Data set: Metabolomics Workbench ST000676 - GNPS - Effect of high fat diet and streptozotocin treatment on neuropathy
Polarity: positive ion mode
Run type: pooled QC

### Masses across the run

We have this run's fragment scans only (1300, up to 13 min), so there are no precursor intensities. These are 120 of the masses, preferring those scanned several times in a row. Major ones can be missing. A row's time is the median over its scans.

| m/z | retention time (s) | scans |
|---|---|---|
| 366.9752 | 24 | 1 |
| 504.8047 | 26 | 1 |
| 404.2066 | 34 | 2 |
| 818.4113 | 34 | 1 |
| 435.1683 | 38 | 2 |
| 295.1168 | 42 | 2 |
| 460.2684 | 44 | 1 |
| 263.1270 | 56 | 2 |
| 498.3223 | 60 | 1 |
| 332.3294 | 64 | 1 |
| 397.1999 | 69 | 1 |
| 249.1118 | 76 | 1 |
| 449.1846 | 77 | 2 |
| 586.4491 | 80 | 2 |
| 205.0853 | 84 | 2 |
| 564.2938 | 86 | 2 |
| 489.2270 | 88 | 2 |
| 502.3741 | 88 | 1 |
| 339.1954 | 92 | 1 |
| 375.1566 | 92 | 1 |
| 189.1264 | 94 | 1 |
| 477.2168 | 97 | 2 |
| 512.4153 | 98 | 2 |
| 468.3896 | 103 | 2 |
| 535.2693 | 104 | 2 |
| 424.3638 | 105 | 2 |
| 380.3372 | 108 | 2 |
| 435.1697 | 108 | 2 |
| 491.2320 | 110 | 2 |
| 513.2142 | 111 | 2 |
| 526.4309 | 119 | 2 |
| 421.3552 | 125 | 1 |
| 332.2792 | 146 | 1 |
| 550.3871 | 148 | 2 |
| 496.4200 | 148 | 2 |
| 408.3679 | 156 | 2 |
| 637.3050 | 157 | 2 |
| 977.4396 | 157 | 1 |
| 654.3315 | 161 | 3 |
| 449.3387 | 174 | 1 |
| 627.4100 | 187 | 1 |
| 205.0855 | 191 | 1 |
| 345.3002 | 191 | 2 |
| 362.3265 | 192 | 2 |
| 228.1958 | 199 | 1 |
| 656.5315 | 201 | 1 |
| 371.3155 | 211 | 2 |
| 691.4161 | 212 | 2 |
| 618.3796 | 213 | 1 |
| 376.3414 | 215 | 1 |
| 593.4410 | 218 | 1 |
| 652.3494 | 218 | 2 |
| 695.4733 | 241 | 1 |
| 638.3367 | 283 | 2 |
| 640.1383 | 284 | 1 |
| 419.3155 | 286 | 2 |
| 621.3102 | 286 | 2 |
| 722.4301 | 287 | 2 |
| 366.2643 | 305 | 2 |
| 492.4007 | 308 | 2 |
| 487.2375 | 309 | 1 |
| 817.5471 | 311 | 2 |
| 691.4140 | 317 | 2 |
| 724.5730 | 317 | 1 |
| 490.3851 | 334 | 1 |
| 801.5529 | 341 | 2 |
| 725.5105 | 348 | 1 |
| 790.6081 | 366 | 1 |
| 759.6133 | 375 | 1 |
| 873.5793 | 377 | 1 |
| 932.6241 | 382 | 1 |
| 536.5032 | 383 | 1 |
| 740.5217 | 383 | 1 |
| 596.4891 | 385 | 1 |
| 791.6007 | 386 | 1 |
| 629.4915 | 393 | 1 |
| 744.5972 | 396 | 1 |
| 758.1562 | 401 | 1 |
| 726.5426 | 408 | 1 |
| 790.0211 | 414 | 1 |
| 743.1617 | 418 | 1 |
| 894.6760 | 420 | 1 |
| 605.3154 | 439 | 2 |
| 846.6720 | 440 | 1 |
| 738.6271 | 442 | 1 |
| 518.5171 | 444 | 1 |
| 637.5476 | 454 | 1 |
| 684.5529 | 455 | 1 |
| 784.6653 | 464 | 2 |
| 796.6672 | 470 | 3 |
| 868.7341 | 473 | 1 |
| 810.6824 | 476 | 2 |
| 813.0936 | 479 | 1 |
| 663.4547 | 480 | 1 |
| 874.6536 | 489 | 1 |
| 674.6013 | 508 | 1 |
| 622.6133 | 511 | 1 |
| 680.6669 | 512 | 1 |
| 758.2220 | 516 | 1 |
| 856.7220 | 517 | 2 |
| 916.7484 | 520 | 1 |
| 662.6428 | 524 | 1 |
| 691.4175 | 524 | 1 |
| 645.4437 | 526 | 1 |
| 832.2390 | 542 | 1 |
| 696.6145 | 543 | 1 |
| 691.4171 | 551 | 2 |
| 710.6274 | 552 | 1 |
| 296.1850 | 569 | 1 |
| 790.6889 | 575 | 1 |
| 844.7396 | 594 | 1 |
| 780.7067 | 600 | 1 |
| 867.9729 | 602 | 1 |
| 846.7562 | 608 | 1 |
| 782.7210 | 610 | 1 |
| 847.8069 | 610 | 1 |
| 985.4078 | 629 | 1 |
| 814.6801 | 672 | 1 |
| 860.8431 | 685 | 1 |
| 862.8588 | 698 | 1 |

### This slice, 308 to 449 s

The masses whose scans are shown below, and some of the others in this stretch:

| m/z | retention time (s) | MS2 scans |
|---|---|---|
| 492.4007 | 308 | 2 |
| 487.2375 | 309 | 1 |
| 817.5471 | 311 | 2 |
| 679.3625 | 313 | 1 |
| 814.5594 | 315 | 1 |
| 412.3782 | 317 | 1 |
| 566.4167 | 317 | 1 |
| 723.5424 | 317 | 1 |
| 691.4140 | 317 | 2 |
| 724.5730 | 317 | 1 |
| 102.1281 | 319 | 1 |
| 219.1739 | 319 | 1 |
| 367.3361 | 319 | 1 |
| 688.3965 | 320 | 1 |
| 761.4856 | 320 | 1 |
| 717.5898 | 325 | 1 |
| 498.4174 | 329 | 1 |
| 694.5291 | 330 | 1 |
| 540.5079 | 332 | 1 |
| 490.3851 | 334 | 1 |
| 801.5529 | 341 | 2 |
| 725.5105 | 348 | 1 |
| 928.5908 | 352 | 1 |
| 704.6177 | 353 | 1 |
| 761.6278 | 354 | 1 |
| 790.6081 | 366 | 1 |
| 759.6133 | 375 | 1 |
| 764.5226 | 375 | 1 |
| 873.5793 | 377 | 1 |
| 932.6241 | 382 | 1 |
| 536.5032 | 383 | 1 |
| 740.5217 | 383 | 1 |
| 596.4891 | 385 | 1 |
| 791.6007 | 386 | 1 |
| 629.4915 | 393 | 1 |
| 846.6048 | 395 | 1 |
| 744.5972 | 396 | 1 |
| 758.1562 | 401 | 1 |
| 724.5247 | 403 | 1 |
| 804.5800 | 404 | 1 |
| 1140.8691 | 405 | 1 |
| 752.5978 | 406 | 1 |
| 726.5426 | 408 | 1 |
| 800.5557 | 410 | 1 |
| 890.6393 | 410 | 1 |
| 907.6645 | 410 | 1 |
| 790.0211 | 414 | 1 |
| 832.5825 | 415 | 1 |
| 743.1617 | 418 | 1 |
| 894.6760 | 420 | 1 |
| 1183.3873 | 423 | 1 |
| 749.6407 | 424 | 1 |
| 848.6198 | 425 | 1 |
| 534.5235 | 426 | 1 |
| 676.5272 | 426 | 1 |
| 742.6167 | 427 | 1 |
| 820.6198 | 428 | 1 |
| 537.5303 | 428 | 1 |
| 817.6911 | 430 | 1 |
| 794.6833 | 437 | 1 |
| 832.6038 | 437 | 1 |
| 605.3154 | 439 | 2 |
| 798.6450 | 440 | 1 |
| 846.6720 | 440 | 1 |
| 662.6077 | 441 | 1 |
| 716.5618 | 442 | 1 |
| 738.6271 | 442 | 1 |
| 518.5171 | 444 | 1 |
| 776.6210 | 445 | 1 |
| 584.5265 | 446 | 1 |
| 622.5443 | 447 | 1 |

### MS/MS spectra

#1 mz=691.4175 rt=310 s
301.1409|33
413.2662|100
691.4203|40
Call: Best ion formula, uncertain: C40H60NaO8+. This scan alone may not settle the call.

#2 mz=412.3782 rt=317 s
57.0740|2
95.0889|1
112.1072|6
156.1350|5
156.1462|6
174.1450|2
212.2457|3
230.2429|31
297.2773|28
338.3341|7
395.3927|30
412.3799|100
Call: Ion formula C25H50NO3+; adduct and structure open. This scan alone may not settle the call.

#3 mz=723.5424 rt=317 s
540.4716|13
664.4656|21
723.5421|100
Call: Precursor loses C3H9N to 664.4656. A weak lead: SM 34:2;O2, C39H77N2O6P, [M+Na]+.

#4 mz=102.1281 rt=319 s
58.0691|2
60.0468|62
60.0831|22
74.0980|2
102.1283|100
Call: Best ion formula, uncertain: C6H16N+.

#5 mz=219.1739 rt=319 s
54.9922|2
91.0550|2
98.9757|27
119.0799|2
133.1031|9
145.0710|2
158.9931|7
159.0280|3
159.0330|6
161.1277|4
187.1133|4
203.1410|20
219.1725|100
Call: Ion formula C15H23O+; adduct and structure open. This scan alone may not settle the call.

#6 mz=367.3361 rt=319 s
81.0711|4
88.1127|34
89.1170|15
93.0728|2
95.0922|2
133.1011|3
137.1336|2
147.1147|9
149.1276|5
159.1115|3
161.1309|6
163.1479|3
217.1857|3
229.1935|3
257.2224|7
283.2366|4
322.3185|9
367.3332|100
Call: Best ion formula, uncertain: C27H43+. Another ion of the same compound would help confirm this.

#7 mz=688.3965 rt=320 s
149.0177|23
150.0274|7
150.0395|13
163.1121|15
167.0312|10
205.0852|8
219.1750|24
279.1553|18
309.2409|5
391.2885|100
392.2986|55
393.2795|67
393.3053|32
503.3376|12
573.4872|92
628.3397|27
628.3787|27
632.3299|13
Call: Precursor loses C4H8 to 632.3299. Small ions: 163.1121 C11H15O+. No formula scored well. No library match.

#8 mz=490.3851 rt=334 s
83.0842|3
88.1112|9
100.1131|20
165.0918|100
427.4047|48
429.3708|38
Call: Ion formula C30H52NO4+; adduct and structure open.

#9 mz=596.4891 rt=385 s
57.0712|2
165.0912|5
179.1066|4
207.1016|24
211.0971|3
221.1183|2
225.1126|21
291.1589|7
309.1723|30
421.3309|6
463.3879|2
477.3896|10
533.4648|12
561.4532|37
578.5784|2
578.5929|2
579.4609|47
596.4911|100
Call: Fragment formulas: 579.4609 C35H63O6+, 561.4532 C35H61O5+. Best ion formula, uncertain: C35H66NO6+.

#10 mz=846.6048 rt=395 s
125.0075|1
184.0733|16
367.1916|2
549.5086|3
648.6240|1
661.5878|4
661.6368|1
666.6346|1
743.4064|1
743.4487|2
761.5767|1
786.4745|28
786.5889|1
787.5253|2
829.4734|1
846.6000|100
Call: Best ion formula, uncertain: C49H85NO8P+. This scan alone may not settle the call.

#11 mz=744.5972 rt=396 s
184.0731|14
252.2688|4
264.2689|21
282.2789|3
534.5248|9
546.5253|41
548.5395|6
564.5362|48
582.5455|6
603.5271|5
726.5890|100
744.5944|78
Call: Precursor loses H2O to 726.5890, C6H12O6 to 564.5362. A weak lead: HexCer 36:1;O3, C42H81NO9, [M+H]+.

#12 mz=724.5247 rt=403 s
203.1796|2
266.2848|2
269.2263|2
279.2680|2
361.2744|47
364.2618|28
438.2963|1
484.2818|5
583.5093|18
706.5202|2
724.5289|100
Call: Fragment formulas: 706.5202 C41H73NO6P+, 583.5093 C39H67O3+, 484.2818 C25H43NO6P+, 361.2744 C23H37O3+, 279.2680 C19H35O+, 266.2848 C18H36N+. A weak lead: PE O-36:5, C41H74NO7P, [M+H]+.

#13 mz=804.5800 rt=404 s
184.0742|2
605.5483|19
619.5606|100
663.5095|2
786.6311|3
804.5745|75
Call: Best ion formula, uncertain: C43H83NO10P+. Likely class: Glycerophospholipids.

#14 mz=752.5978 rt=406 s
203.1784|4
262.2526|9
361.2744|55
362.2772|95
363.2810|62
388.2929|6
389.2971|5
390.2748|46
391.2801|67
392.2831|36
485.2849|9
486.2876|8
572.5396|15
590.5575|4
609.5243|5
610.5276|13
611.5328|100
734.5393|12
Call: Probably HexCer 36:0;O2, C42H83NO8, as [M+Na]+. This scan alone may not settle the call.

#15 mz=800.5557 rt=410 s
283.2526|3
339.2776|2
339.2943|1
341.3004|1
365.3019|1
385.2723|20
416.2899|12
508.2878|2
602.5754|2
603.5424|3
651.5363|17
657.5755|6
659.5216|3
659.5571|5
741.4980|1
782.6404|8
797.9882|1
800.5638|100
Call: Probably PE O-42:9, C47H78NO7P, as [M+H]+. This scan alone may not settle the call.

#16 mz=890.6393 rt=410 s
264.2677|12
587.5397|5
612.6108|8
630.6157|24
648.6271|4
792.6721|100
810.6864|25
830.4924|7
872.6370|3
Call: Assigned ions: 792.6721 C48H90NO7+, 648.6271 C42H82NO3+, 630.6157 C42H80NO2+, 264.2677 C18H34N+. A weak lead: SHexCer 42:2;O2, C48H91NO11S, [M+H]+.

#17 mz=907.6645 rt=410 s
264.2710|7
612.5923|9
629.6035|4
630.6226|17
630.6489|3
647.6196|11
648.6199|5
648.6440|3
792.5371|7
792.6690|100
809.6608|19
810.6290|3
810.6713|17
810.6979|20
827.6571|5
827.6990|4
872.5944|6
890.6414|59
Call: Comes out with scan 16, and together they fit one molecule, C48H91NO11S, as [M+H]+ there and [M+NH4]+ here. So this ion is probably C48H95N2O11S+.

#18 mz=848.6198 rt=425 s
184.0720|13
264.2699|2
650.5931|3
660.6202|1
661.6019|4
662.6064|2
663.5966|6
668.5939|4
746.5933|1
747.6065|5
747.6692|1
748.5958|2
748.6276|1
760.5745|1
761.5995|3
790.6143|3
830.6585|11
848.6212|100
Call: Best ion formula, uncertain: C49H87NO8P+. This scan alone may not settle the call.

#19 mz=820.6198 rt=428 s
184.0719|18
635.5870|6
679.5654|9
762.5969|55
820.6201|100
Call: Best ion formula, uncertain: C48H87NO7P+.

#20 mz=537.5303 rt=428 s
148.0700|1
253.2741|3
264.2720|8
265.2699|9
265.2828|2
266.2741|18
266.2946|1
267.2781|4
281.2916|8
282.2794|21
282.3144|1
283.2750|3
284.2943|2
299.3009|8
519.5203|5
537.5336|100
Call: Precursor loses H2O to 519.5203. Peaks explained: 519.5203 C34H67N2O+, 282.2794 C18H36NO+. Best ion formula, uncertain: C34H69N2O2+.

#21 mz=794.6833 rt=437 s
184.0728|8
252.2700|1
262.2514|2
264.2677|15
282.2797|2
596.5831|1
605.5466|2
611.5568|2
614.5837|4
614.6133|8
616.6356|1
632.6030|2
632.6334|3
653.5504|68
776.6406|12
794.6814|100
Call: Best ion formula, uncertain: C48H92NO7+. This scan alone may not settle the call.

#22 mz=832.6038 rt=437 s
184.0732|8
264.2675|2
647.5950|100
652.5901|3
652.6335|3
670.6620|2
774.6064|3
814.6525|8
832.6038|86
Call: PS 39:1, C45H86NO10P, [M+H]+; phosphatidylserine by its class-specific fragments.

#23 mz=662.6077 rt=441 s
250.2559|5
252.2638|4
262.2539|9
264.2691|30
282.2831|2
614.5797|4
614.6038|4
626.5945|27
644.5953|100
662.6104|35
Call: Reads as inorganic or metal-containing ion. This scan alone may not settle the call.

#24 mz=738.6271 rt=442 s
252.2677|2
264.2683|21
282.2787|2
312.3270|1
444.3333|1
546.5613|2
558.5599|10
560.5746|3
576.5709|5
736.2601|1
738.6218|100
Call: Fragment formulas: 576.5709 C38H74NO2+, 558.5599 C38H72NO+, 264.2683 C18H34N+. Ion formula C44H84NO7+; adduct and structure open. Likely class: Sphingolipids.

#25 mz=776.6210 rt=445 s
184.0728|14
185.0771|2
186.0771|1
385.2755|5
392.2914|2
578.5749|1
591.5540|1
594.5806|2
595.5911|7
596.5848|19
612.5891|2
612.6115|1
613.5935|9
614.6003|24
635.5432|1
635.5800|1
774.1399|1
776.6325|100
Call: Best ion formula, uncertain: C43H87NO8P+. This scan alone may not settle the call.

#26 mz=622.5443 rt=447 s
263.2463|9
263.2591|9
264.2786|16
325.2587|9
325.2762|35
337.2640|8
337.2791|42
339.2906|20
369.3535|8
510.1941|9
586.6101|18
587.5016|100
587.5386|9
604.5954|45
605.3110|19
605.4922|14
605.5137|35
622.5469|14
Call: Precursor loses NH3 to 605.5137. Fragments: 605.5137 C38H69O5+, 587.5016 C38H67O4+. Best ion formula, uncertain: C38H72NO5+. Likely class: Glycerolipids.

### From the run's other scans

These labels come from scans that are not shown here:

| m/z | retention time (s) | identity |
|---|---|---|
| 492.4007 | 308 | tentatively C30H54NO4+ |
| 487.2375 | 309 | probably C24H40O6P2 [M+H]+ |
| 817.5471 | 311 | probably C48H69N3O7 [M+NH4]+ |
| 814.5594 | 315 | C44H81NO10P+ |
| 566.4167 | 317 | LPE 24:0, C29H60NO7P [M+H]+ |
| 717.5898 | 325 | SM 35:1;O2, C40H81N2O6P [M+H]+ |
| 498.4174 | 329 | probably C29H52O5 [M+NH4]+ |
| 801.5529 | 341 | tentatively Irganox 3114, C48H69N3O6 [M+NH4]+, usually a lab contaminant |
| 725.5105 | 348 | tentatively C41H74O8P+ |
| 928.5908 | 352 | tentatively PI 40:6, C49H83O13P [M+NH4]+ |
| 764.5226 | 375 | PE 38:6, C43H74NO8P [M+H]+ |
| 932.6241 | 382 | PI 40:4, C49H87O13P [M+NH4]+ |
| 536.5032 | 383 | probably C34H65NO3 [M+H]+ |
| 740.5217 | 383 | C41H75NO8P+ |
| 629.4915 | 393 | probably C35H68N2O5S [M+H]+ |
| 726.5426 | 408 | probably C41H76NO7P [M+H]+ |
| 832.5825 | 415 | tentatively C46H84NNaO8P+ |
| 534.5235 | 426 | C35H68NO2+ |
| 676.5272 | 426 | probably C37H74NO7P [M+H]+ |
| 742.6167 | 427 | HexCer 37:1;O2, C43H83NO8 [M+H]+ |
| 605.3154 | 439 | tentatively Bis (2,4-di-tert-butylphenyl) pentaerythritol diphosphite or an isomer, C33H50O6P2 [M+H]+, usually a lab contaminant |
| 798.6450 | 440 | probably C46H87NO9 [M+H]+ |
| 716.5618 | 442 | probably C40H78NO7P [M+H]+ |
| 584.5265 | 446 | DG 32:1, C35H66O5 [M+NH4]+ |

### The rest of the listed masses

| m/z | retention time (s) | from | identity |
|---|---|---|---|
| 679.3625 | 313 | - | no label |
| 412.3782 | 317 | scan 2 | probably C25H50NO3+ |
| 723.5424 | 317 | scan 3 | tentatively SM 34:2;O2, C39H77N2O6P [M+Na]+ |
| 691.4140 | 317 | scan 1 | tentatively C40H60NaO8+ |
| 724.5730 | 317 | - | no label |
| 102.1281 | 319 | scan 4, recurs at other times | tentatively C6H16N+ (perhaps background, or a peak's tail) |
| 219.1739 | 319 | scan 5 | probably C15H23O+ |
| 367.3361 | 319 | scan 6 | tentatively C27H43+ |
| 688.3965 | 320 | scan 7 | no label |
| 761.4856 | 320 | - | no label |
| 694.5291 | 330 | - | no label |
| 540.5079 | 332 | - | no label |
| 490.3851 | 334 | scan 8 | C30H52NO4+ |
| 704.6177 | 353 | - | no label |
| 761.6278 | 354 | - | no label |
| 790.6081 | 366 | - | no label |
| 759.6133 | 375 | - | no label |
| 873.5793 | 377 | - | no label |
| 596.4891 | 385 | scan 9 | tentatively C35H66NO6+ |
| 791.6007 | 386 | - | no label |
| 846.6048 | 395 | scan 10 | tentatively C49H85NO8P+ |
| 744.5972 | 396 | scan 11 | tentatively HexCer 36:1;O3, C42H81NO9 [M+H]+ |
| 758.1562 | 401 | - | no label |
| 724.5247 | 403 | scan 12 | tentatively PE O-36:5, C41H74NO7P [M+H]+ |
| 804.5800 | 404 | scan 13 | tentatively C43H83NO10P+ |
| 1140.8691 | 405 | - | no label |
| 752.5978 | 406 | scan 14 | likely HexCer 36:0;O2, C42H83NO8 [M+Na]+ |
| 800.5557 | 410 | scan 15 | likely PE O-42:9, C47H78NO7P [M+H]+ |
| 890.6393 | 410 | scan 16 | tentatively SHexCer 42:2;O2, C48H91NO11S [M+H]+ |
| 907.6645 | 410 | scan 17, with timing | probably [M+NH4]+ of the molecule that gives 890.6393 (tentatively SHexCer 42:2;O2) |
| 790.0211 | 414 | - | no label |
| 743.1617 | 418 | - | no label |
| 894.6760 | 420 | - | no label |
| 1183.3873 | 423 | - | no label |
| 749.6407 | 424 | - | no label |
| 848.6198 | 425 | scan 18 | tentatively C49H87NO8P+ |
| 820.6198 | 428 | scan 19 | tentatively C48H87NO7P+ |
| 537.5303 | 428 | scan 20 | tentatively C34H69N2O2+ |
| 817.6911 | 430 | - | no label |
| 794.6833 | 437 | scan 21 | tentatively C48H92NO7+ |
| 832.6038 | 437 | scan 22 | PS 39:1, C45H86NO10P [M+H]+ |
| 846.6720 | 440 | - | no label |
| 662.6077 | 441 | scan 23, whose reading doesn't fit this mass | no label |
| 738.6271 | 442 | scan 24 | C44H84NO7+ |
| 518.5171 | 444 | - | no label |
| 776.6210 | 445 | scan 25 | tentatively C43H87NO8P+ |
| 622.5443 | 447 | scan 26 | tentatively C38H72NO5+ |

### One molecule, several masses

- At 410 s, 2 masses probably come from one molecule, tentatively SHexCer 42:2;O2 (C48H91NO11S): 890.6393 [M+H]+ and 907.6645 [M+NH4]+.